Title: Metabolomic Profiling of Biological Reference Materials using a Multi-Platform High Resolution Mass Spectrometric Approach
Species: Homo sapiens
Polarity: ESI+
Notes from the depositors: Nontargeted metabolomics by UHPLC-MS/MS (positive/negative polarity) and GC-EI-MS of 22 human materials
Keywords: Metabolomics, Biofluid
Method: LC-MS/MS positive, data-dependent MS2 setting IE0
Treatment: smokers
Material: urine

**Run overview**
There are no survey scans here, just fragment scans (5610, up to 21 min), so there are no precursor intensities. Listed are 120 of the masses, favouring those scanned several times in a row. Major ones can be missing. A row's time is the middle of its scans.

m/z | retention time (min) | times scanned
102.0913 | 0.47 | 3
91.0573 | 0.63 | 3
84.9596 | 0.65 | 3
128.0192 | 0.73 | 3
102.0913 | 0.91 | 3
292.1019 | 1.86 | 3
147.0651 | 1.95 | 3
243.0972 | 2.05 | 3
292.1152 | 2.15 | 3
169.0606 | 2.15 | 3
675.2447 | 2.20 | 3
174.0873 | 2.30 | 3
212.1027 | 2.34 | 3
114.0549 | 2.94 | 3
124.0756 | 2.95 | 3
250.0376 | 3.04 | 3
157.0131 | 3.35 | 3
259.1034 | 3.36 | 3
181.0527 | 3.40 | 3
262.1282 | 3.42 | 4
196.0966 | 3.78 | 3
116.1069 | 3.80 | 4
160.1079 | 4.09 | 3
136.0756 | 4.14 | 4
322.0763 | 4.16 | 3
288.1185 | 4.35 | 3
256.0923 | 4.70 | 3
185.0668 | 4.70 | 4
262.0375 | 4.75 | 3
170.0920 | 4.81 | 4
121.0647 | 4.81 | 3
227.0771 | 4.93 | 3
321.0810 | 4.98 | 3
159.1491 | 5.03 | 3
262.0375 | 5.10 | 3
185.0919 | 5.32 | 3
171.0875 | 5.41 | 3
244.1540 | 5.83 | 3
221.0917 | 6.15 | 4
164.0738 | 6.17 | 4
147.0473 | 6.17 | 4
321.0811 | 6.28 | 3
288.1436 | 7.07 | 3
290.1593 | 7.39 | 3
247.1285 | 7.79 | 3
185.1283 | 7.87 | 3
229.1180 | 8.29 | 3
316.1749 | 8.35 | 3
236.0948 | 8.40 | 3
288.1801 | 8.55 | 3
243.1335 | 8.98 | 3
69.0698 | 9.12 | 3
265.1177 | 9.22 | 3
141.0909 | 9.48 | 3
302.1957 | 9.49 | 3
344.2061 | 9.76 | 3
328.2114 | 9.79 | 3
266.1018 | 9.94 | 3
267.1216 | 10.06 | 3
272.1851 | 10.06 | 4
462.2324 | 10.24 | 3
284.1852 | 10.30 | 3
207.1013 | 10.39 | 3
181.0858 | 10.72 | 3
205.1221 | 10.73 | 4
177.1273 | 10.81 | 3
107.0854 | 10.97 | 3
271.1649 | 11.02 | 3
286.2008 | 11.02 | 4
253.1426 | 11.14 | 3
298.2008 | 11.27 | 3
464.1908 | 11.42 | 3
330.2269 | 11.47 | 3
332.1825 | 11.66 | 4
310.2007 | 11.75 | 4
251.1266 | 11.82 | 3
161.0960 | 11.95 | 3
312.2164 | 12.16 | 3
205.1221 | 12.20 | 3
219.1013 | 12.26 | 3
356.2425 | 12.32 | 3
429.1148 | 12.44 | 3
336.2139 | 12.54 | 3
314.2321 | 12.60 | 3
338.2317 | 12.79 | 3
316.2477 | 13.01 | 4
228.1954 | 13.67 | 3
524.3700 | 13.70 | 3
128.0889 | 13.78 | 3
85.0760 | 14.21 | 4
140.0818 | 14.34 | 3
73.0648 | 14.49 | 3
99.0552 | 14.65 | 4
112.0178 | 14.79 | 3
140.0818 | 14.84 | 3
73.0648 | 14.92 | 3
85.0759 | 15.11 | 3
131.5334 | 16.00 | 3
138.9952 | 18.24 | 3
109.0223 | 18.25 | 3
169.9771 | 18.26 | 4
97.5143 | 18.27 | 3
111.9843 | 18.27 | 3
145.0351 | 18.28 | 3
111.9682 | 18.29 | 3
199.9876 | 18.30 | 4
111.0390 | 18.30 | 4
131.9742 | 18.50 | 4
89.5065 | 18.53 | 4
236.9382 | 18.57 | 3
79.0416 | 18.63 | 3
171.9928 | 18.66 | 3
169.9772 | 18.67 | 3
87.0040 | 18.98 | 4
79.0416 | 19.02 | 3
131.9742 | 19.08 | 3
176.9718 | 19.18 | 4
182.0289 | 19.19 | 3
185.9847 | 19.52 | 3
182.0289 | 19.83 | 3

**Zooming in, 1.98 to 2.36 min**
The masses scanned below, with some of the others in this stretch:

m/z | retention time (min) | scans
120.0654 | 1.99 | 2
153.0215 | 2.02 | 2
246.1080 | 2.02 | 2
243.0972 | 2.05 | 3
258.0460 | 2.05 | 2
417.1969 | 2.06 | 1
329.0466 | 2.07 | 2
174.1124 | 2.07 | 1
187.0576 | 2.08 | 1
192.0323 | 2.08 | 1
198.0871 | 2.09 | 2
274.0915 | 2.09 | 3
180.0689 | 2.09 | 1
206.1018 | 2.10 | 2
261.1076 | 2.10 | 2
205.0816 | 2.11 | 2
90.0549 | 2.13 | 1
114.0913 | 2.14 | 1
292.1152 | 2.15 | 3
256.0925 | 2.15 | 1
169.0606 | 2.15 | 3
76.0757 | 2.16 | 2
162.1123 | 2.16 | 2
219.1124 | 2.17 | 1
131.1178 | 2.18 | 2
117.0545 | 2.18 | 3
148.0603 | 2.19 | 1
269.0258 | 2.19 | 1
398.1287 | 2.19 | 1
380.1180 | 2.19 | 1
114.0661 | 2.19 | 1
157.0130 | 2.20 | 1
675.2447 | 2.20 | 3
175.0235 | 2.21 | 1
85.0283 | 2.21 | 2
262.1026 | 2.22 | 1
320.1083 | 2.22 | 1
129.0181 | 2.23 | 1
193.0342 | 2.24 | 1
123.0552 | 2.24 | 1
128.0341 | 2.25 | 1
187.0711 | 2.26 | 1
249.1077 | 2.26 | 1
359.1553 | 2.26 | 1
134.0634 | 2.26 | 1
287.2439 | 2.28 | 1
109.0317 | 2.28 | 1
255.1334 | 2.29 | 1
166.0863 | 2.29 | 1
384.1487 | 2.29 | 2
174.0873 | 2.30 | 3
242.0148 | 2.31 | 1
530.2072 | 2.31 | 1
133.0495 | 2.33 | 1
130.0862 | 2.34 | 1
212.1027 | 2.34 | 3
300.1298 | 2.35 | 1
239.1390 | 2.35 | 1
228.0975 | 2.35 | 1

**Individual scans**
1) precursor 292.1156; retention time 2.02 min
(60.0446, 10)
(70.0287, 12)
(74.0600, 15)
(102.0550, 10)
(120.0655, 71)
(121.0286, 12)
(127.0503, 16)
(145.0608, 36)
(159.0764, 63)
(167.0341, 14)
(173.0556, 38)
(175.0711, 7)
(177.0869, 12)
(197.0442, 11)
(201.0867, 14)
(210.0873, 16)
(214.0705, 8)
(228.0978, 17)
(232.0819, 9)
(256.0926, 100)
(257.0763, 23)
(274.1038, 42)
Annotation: Fragments with one fitting formula: 173.0556 C6H9N2O4+, 159.0764 C6H11N2O3+, 145.0608 C5H9N2O3+, 127.0503 C5H7N2O2+, 120.0655 C4H10NO3+, 102.0550 C4H8NO2+, 74.0600 C3H8NO+, 70.0287 C3H4NO+, 60.0446 C2H6NO+.

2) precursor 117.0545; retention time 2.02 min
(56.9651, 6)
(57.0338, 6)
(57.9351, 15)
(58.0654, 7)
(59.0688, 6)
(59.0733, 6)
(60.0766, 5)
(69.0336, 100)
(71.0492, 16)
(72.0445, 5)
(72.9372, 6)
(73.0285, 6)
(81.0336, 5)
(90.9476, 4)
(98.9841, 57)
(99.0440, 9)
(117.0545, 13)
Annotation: Composition C5H9O3+; not identified further.
Annotated peaks:
  57.0338 = C3H5O+ loss of C2H4O2
  69.0336 = C4H5O+ loss of CH4O2
  71.0492 = C4H7O+ loss of CH2O2
  73.0285 = C3H5O2+ loss of C2H4O
  81.0336 = C5H5O+ loss of 2 H2O
  99.0440 = C5H7O2+ loss of H2O
  117.0545 = C5H9O3+ precursor
Ranked candidates:
  3,7-dioxabicyclo[4.1.0]heptan-5-ol, OC1COCC2OC12 as [M+H]+: 8%
  2,6-dioxabicyclo[3.2.0]heptan-4-ol, OC1COC2COC12 as [M+H]+: 4%
  2,5-Anhydro-xylitol, OCC1OCC(O)C1O as [M+H-H2O]+: 4%
  2-(hydroxymethyl)-2,3-dihydrofuran-3-ol, OCC1OC=CC1O as [M+H]+: 3%
  something else: 81%

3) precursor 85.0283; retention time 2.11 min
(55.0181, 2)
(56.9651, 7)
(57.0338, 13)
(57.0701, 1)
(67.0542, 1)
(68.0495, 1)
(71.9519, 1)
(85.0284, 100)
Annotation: C4H5O2+; most likely C4H4O2 as [M+H]+. No structure assigned.
Annotated peaks:
  55.0181 = C3H3O+ loss of CH2O
  57.0338 = C3H5O+ loss of CO
  85.0284 = C4H5O2+ precursor

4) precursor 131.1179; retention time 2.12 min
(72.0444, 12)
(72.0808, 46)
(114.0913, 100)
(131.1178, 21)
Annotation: Best structure, with high confidence: N-acetylputrescine, CC(=O)NCCCCN (C6H14N2O, [M+H]+).
Annotated peaks:
  72.0444 = C3H6NO+ loss of C3H9N
  72.0808 = C4H10N+ (piece *CCCCN)
  114.0913 = C6H12NO+ loss of NH3
  131.1178 = C6H15N2O+ precursor
Ranked candidates for C6H14N2O [M+H]+:
  N-acetylputrescine, CC(=O)NCCCCN: 100%
  something else: 0%

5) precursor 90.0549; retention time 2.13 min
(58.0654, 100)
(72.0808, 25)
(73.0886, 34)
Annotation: Composition C3H8NO2+; not identified further.

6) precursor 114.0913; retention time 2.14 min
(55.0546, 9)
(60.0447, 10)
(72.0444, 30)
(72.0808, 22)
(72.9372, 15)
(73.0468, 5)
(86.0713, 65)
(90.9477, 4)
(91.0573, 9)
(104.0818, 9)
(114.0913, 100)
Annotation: Tentative composition C6H12NO+.

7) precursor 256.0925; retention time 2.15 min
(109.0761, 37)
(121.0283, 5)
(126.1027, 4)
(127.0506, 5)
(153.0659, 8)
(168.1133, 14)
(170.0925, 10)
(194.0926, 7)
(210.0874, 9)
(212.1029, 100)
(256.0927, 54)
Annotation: Formula only (level 4): ion C10H14N3O5+; adduct uncertain.
Annotated peaks:
  109.0761 = C6H9N2+ loss of C4H5NO5
  121.0283 = C7H5O2+ loss of C3H9N3O3
  126.1027 = C6H12N3+ loss of C4H2O5
  127.0506 = C5H7N2O2+ loss of C5H7NO3
  153.0659 = C7H9N2O2+ loss of C3H5NO3
  168.1133 = C8H14N3O+ loss of C2O4
  170.0925 = C7H12N3O2+ loss of C3H2O3
  194.0926 = C9H12N3O2+ loss of CH2O3
  210.0874 = C9H12N3O3+ loss of CH2O2
  212.1029 = C9H14N3O3+ loss of CO2
  256.0927 = C10H14N3O5+ precursor

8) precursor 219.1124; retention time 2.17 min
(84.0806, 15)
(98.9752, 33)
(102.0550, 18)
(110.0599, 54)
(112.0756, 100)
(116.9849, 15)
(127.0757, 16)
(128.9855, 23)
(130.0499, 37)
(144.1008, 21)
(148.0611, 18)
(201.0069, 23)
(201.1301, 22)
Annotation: Tentative composition C12H15N2O2+.
Annotated peaks:
  84.0806 = C5H10N+ loss of C7H5NO2
  102.0550 = C4H8NO2+ loss of C8H7N
  110.0599 = C6H8NO+ loss of C6H7NO
  112.0756 = C6H10NO+ loss of C6H5NO
  127.0757 = C7H11O2+ loss of C5H4N2

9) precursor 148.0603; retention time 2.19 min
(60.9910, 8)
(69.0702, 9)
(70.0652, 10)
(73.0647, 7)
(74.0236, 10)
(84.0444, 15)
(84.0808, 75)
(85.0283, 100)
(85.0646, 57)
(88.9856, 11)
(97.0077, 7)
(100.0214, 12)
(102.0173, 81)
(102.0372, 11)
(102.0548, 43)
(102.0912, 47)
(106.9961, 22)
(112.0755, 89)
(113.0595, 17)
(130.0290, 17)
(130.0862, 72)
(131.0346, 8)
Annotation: C5H10NO4+; most likely C5H9NO4 as [M+H]+. No structure assigned.

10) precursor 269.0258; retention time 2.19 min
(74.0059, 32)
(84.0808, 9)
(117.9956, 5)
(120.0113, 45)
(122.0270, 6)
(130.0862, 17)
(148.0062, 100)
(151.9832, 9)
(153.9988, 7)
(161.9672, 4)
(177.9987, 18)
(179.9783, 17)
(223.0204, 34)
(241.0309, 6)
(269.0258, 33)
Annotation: C7H13N2O5S2+; most likely C7H12N2O5S2 as [M+H]+. No structure assigned.
Annotated peaks:
  74.0059 = C2H4NS+ loss of C5H9NO5S
  84.0808 = C5H10N+ loss of C2H3NO5S2
  117.9956 = C3H4NO2S+ loss of C4H9NO3S
  120.0113 = C3H6NO2S+ loss of C4H7NO3S
  122.0270 = C3H8NO2S+ loss of C4H5NO3S
  130.0862 = C6H12NO2+ loss of CHNO3S2
  148.0062 = C4H6NO3S+ loss of C3H7NO2S
  151.9832 = C3H6NO2S2+ loss of C4H7NO3
  153.9988 = C3H8NO2S2+ loss of C4H5NO3
  161.9672 = C4H4NO2S2+ loss of C3H9NO3
  177.9987 = C5H8NO2S2+ loss of C2H5NO3
  179.9783 = C4H6NO3S2+ loss of C3H7NO2
  223.0204 = C6H11N2O3S2+ loss of CH2O2
  241.0309 = C6H13N2O4S2+ loss of CO
  269.0258 = C7H13N2O5S2+ precursor
Ranked candidates for C7H12N2O5S2 [M+H]+:
  NC(CSSCC(NC=O)C(=O)O)C(=O)O (in silico): 16%
  something else: 84%

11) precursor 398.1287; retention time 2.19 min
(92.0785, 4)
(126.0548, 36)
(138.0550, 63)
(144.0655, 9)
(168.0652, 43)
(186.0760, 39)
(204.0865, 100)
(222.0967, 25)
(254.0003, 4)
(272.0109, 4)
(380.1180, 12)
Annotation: Tentatively beta-GlcpA-(1->3)-GalpNAc, CC(=O)NC1C(O)OC(CO)C(O)C1OC1OC(C(=O)O)C(O)C(O)C1O or a related isomer (C14H23NO12, [M+H]+).
Annotated peaks:
  126.0548 = C6H8NO2+
  138.0550 = C7H8NO2+
  144.0655 = C6H10NO3+
  168.0652 = C8H10NO3+
  186.0760 = C8H12NO4+
  204.0865 = C8H14NO5+ loss of C6H10O7
  222.0967 = C8H16NO6+ loss of C6H8O6
  380.1180 = C14H22NO11+ loss of H2O

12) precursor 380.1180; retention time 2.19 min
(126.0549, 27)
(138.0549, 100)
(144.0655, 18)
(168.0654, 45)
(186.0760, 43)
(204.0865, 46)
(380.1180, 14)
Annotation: Appears at about the same time as scan 11, and the two masses fit one molecule, C14H23NO12, as [M+H]+ there and [M+H-H2O]+ here. The ion is then C14H22NO11+.
Annotated peaks:
  126.0549 = C6H8NO2+
  138.0549 = C7H8NO2+
  144.0655 = C6H10NO3+
  168.0654 = C8H10NO3+
  186.0760 = C8H12NO4+ loss of C6H10O7
  204.0865 = C8H14NO5+ loss of C6H8O6
  380.1180 = C14H22NO11+ precursor

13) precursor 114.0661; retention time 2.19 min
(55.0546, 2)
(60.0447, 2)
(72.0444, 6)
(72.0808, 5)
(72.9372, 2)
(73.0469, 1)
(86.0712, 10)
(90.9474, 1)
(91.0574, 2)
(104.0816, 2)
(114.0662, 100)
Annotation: Composition C4H8N3O+; not identified further.
Annotated peaks:
  60.0447 = C2H6NO+ loss of C2H2N2
  72.0444 = C3H6NO+ loss of CH2N2
  86.0712 = C3H8N3+ loss of CO
  114.0662 = C4H8N3O+ precursor

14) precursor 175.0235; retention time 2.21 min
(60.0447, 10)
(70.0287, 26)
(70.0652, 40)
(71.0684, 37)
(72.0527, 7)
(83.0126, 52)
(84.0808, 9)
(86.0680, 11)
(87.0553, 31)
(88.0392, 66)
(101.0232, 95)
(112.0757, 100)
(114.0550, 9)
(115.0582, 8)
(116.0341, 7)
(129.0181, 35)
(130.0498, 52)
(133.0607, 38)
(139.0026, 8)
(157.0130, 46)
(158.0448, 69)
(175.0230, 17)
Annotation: Losses from the precursor: H2O to 157.0130, CH2O2 to 129.0181, C2H2O3 to 101.0232. Fragments with one fitting formula: 157.0130 C6H5O5+, 129.0181 C5H5O4+, 101.0232 C4H5O3+, 83.0126 C4H3O2+, 70.0287 C3H4NO+.

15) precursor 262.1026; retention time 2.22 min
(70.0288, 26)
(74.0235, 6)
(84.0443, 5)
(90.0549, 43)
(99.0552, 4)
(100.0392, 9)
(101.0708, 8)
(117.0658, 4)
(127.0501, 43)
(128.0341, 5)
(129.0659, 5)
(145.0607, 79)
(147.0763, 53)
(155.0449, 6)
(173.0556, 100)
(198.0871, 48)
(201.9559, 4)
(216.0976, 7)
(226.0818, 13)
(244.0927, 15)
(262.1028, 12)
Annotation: C9H16N3O6+; most likely C9H15N3O6 as [M+H]+. No structure assigned.
Annotated peaks:
  70.0288 = C3H4NO+ loss of C6H12N2O5
  74.0235 = C2H4NO2+ loss of C7H12N2O4
  84.0443 = C4H6NO+ loss of C5H10N2O5
  90.0549 = C3H8NO2+ loss of C6H8N2O4
  99.0552 = C4H7N2O+ loss of C5H9NO5
  100.0392 = C4H6NO2+ loss of C5H10N2O4
  101.0708 = C4H9N2O+ loss of C5H7NO5
  117.0658 = C4H9N2O2+ loss of C5H7NO4
  127.0501 = C5H7N2O2+ loss of C4H9NO4
  128.0341 = C5H6NO3+ loss of C4H10N2O3
  129.0659 = C5H9N2O2+ loss of C4H7NO4
  145.0607 = C5H9N2O3+ loss of C4H7NO3
  147.0763 = C5H11N2O3+ loss of C4H5NO3
  155.0449 = C6H7N2O3+ loss of C3H9NO3
  173.0556 = C6H9N2O4+ loss of C3H7NO2
  198.0871 = C8H12N3O3+ loss of CH2O2 + H2O
  216.0976 = C8H14N3O4+ loss of CH2O2
  226.0818 = C9H12N3O4+ loss of 2 H2O
  244.0927 = C9H14N3O5+ loss of H2O
  262.1028 = C9H16N3O6+ precursor
Ranked candidates for C9H15N3O6 [M+H]+:
  CC(NC(=O)CNC(=O)CC(N)C(=O)O)C(=O)O (in silico): 7%
  Asp-Gly-Ala, CC(NC(=O)CNC(=O)C(N)CC(=O)O)C(=O)O: 5%
  something else: 88%

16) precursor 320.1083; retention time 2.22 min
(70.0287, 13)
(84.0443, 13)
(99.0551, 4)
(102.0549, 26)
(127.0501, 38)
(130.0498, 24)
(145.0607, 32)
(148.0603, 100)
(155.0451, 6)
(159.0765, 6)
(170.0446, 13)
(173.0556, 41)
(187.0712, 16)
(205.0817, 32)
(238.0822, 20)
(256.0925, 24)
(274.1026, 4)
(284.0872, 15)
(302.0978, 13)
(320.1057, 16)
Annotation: C11H18N3O8+; most likely C11H17N3O8 as [M+H]+. No structure assigned.
Annotated peaks:
  70.0287 = C3H4NO+
  84.0443 = C4H6NO+
  99.0551 = C4H7N2O+
  102.0549 = C4H8NO2+
  127.0501 = C5H7N2O2+ loss of C6H11NO6
  130.0498 = C5H8NO3+ loss of C6H10N2O5
  145.0607 = C5H9N2O3+ loss of C6H9NO5
  148.0603 = C5H10NO4+ loss of C6H8N2O4
  155.0451 = C6H7N2O3+ loss of C5H11NO5
  159.0765 = C6H11N2O3+ loss of C5H7NO5
  170.0446 = C7H8NO4+ loss of C4H10N2O4
  173.0556 = C6H9N2O4+ loss of C5H9NO4
  187.0712 = C7H11N2O4+ loss of C4H7NO4
  205.0817 = C7H13N2O5+ loss of C4H5NO3
  238.0822 = C10H12N3O4+
  256.0925 = C10H14N3O5+ loss of CH2O2 + H2O
  274.1026 = C10H16N3O6+ loss of CH2O2
  284.0872 = C11H14N3O6+ loss of 2 H2O
  302.0978 = C11H16N3O7+ loss of H2O
  320.1057 = C11H18N3O8+ precursor
Ranked candidates for C11H17N3O8 [M+H]+:
  Asp-Gly-Glu, NC(CC(=O)O)C(=O)NCC(=O)NC(CCC(=O)O)C(=O)O: 26%
  NC(CC(=O)NCC(=O)NC(CCC(=O)O)C(=O)O)C(=O)O (in silico): 4%
  something else: 70%

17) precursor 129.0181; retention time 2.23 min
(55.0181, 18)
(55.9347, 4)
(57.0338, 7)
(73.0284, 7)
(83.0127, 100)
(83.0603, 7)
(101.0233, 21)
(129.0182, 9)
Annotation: Composition C5H5O4+; not identified further.
Annotated peaks:
  55.0181 = C3H3O+ loss of C2H2O3
  57.0338 = C3H5O+ loss of C2O3
  73.0284 = C3H5O2+ loss of C2O2
  83.0127 = C4H3O2+ loss of CH2O2
  101.0233 = C4H5O3+ loss of CO
  129.0182 = C5H5O4+ precursor

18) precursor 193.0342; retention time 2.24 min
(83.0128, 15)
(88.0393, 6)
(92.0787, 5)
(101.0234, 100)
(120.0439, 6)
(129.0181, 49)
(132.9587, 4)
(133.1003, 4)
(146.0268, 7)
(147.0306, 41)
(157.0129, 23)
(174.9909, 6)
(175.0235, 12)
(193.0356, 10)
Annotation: C6H9O7+; most likely C6H8O7 as [M+H]+. No structure assigned.
Annotated peaks:
  83.0128 = C4H3O2+ loss of C2H6O5
  101.0234 = C4H5O3+ loss of C2H4O4
  129.0181 = C5H5O4+ loss of CH2O2 + H2O
  157.0129 = C6H5O5+ loss of 2 H2O
  175.0235 = C6H7O6+ loss of H2O
  193.0356 = C6H9O7+ precursor
Ranked candidates for C6H8O7 [M+H]+:
  3-hydroxypropane-1,1,3-tricarboxylic acid, O=C(O)C(O)CC(C(=O)O)C(=O)O: 12%
  Isocitric acid, O=C(O)CC(C(=O)O)C(O)C(=O)O: 12%
  2-(formyloxymethyl)-3-hydroxybutanedioic acid, O=COCC(C(=O)O)C(O)C(=O)O: 7%
  Citric acid, O=C(O)CC(O)(CC(=O)O)C(=O)O: 7%
  5-dehydro-4-deoxy-glucaric acid, O=C(O)C(=O)CC(O)C(O)C(=O)O: 6%
  something else: 56%

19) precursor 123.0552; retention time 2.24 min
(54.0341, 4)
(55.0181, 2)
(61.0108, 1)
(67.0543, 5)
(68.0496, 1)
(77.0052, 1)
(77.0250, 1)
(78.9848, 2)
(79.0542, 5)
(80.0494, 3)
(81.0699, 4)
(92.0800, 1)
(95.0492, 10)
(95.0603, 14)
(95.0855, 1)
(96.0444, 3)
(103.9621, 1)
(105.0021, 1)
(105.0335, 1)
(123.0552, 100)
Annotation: C6H7N2O+; most likely C6H6N2O as [M+H]+. No structure assigned. Class: Pyridines and derivatives.
Annotated peaks:
  54.0341 = C3H4N+ loss of C3H3NO
  55.0181 = C3H3O+ loss of C3H4N2
  67.0543 = C5H7+ loss of CN2O
  68.0496 = C4H6N+ loss of C2HNO
  80.0494 = C5H6N+ loss of HNCO
  95.0603 = C5H7N2+ loss of CO
  96.0444 = C5H6NO+ loss of HCN
  123.0552 = C6H7N2O+ precursor
Ranked candidates for C6H6N2O [M+H]+:
  Nicotinamide, NC(=O)c1cccnc1: 6%
  Isonicotinamide, NC(=O)c1ccncc1: 6%
  something else: 88%

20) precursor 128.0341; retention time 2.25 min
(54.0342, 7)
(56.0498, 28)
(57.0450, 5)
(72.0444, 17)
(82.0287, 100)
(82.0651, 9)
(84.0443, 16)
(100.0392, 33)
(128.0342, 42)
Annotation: Composition C5H6NO3+; not identified further.
Annotated peaks:
  54.0342 = C3H4N+ loss of C2H2O3
  56.0498 = C3H6N+ loss of C2O3
  72.0444 = C3H6NO+ loss of C2O2
  82.0287 = C4H4NO+ loss of CH2O2
  84.0443 = C4H6NO+ loss of CO2
  100.0392 = C4H6NO2+ loss of CO
  128.0342 = C5H6NO3+ precursor

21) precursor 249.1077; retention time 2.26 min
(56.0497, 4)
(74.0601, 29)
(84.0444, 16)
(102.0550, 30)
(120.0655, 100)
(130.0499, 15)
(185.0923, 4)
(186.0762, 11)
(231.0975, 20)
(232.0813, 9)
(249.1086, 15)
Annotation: [M+H]+ of C9H16N2O6, probably gamma-glutamylthreonine, CC(O)C(NC(=O)CCC(N)C(=O)O)C(=O)O.
Annotated peaks:
  56.0497 = C3H6N+ loss of C6H11NO6
  74.0601 = C3H8NO+ loss of C6H9NO5
  84.0444 = C4H6NO+ loss of C5H11NO5
  102.0550 = C4H8NO2+ (piece *CCC(N)C(=O)O)
  120.0655 = C4H10NO3+ (piece *NC(C(=O)O)C(C)O)
  130.0499 = C5H8NO3+ (piece *C(=O)CCC(N)C(=O)O)
  185.0923 = C8H13N2O3+ loss of CH2O2 + H2O
  186.0762 = C8H12NO4+ loss of CH5NO2
  231.0975 = C9H15N2O5+ loss of H2O
  232.0813 = C9H14NO6+ loss of NH3
  249.1086 = C9H17N2O6+ precursor
Ranked candidates for C9H16N2O6 [M+H]+:
  gamma-glutamylthreonine, CC(O)C(NC(=O)CCC(N)C(=O)O)C(=O)O: 77%
  something else: 23%

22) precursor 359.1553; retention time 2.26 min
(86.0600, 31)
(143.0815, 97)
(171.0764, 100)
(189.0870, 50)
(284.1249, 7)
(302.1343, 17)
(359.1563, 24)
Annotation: C14H23N4O7+; most likely C14H22N4O7 as [M+H]+. No structure assigned.
Annotated peaks:
  86.0600 = C4H8NO+
  143.0815 = C6H11N2O2+
  171.0764 = C7H11N2O3+ loss of C7H12N2O4
  189.0870 = C7H13N2O4+ loss of C7H10N2O3
  302.1343 = C12H20N3O6+ loss of C2H3NO
  359.1563 = C14H23N4O7+ precursor
Ranked candidates for C14H22N4O7 [M+H]+:
  NCC(=O)N1CC(O)CC1C(=O)N1CC(O)CC1C(=O)NCC(=O)O (in silico): 17%
  something else: 83%

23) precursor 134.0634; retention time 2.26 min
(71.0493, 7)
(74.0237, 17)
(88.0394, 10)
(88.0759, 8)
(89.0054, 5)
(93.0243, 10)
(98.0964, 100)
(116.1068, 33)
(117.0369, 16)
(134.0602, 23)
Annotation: Losses from the precursor: NH3 to 117.0369. Fragments with one fitting formula: 88.0759 C4H10NO+, 71.0493 C4H7O+.

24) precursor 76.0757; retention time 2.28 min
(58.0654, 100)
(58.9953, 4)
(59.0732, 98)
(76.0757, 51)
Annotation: [M+H]+ of C3H9NO; probably Trimethylamine N-oxide, C[N+](C)(C)[O-] or a near isomer.
Annotated peaks:
  58.0654 = C3H8N+ loss of H2O
  76.0757 = C3H10NO+ precursor
Ranked candidates for C3H9NO [M+H]+:
  Trimethylamine N-oxide, C[N+](C)(C)[O-]: 38%
  something else: 62%

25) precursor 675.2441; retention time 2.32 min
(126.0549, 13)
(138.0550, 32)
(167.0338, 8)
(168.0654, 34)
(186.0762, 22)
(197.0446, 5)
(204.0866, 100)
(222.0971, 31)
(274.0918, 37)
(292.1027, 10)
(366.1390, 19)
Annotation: C25H42N2O19, seen as [M+H]+. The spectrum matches 3'-SLN, CC(=O)NC1C(O)OC(CO)C(OC2OC(CO)C(O)C(OC3(C(=O)O)CC(O)C(NC(C)=O)C(C(O)C(O)CO)O3)C2O)C1O (MSI level 2). The spectrum does not separate it from 6'-SLN (CC(=O)NC1C(O)OC(CO)C(OC2OC(COC3(C(=O)O)CC(O)C(NC(C)=O)C(C(O)C(O)CO)O3)C(O)C(O)C2O)C1O).
Annotated peaks:
  126.0549 = C6H8NO2+
  138.0550 = C7H8NO2+
  167.0338 = C8H7O4+
  168.0654 = C8H10NO3+
  186.0762 = C8H12NO4+
  197.0446 = C9H9O5+
  204.0866 = C8H14NO5+
  222.0971 = C8H16NO6+
  274.0918 = C11H16NO7+
  292.1027 = C11H18NO8+
  366.1390 = C14H24NO10+

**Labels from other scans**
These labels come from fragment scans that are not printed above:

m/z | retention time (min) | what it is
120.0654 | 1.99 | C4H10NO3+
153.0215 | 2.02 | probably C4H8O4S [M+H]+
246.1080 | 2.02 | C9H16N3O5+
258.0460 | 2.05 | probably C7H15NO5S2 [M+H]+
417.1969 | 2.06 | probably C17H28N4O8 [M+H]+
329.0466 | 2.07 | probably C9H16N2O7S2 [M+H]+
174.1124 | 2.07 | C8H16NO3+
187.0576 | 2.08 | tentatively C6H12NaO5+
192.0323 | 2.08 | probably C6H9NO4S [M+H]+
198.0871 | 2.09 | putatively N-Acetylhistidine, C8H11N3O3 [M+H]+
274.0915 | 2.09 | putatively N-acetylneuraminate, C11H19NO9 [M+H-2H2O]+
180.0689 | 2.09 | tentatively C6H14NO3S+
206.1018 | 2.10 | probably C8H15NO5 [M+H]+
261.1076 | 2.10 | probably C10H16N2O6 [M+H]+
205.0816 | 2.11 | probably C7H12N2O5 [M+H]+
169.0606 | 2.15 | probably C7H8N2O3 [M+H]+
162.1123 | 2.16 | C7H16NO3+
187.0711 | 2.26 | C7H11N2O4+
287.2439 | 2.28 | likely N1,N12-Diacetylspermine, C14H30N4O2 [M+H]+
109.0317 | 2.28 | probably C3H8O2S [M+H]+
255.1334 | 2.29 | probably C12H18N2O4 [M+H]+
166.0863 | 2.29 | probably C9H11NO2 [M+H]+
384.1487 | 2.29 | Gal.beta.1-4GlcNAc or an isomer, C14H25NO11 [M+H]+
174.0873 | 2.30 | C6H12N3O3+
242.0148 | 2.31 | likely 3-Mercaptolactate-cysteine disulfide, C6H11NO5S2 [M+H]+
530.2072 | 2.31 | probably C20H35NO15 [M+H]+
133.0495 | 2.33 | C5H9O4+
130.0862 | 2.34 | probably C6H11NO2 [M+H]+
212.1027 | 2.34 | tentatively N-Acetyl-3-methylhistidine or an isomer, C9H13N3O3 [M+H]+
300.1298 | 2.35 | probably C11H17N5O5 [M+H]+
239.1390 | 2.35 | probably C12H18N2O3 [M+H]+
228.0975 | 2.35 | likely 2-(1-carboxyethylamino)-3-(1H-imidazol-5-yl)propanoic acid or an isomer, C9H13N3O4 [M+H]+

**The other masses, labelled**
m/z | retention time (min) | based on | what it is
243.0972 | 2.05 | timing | probably [M+H-H2O]+ of the molecule that gives 261.1076 (C10H16N2O6)
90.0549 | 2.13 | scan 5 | probably C3H8NO2+
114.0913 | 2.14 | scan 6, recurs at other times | tentatively C6H12NO+ (perhaps background, or a peak's tail)
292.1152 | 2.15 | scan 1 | unknown
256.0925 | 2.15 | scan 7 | C10H14N3O5+
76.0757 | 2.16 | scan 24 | likely Trimethylamine N-oxide or an isomer, C3H9NO [M+H]+
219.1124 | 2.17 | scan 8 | tentatively C12H15N2O2+
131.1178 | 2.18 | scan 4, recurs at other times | N-acetylputrescine, C6H14N2O [M+H]+ (perhaps background, or a peak's tail)
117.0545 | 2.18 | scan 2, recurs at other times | C5H9O3+ (perhaps background, or a peak's tail)
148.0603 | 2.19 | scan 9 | probably C5H9NO4 [M+H]+
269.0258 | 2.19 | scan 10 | probably C7H12N2O5S2 [M+H]+
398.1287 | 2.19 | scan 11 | tentatively beta-GlcpA-(1->3)-GalpNAc or an isomer, C14H23NO12 [M+H]+
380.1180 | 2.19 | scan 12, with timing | probably [M+H-H2O]+ of the molecule that gives 398.1287 (tentatively beta-GlcpA-(1->3)-GalpNAc or an isomer)
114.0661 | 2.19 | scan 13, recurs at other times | C4H8N3O+ (perhaps background, or a peak's tail)
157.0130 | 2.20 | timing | probably [M+H-2H2O]+ of the molecule that gives 193.0342 (C6H8O7)
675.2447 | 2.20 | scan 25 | putatively 3'-SLN or an isomer, C25H42N2O19 [M+H]+
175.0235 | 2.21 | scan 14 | unknown
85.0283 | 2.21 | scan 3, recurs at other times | probably C4H4O2 [M+H]+ (perhaps background, or a peak's tail)
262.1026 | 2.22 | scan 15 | probably C9H15N3O6 [M+H]+
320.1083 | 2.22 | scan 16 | probably C11H17N3O8 [M+H]+
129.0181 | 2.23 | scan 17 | C5H5O4+
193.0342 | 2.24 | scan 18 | probably C6H8O7 [M+H]+
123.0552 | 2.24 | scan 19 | probably C6H6N2O [M+H]+
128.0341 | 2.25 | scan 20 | C5H6NO3+
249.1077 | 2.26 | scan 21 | likely gamma-glutamylthreonine, C9H16N2O6 [M+H]+
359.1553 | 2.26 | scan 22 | probably C14H22N4O7 [M+H]+
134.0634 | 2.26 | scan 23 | unknown

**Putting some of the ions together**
- At 2.10 min, 2 masses probably come from one molecule, C10H16N2O6: 261.1076 [M+H]+ and 243.0972 [M+H-H2O]+.
- At 2.19 min, 2 masses probably come from one molecule, tentatively beta-GlcpA-(1->3)-GalpNAc or an isomer (C14H23NO12): 398.1287 [M+H]+ and 380.1180 [M+H-H2O]+.
- At 2.24 min, 2 masses probably come from one molecule, C6H8O7: 193.0342 [M+H]+ and 157.0130 [M+H-2H2O]+.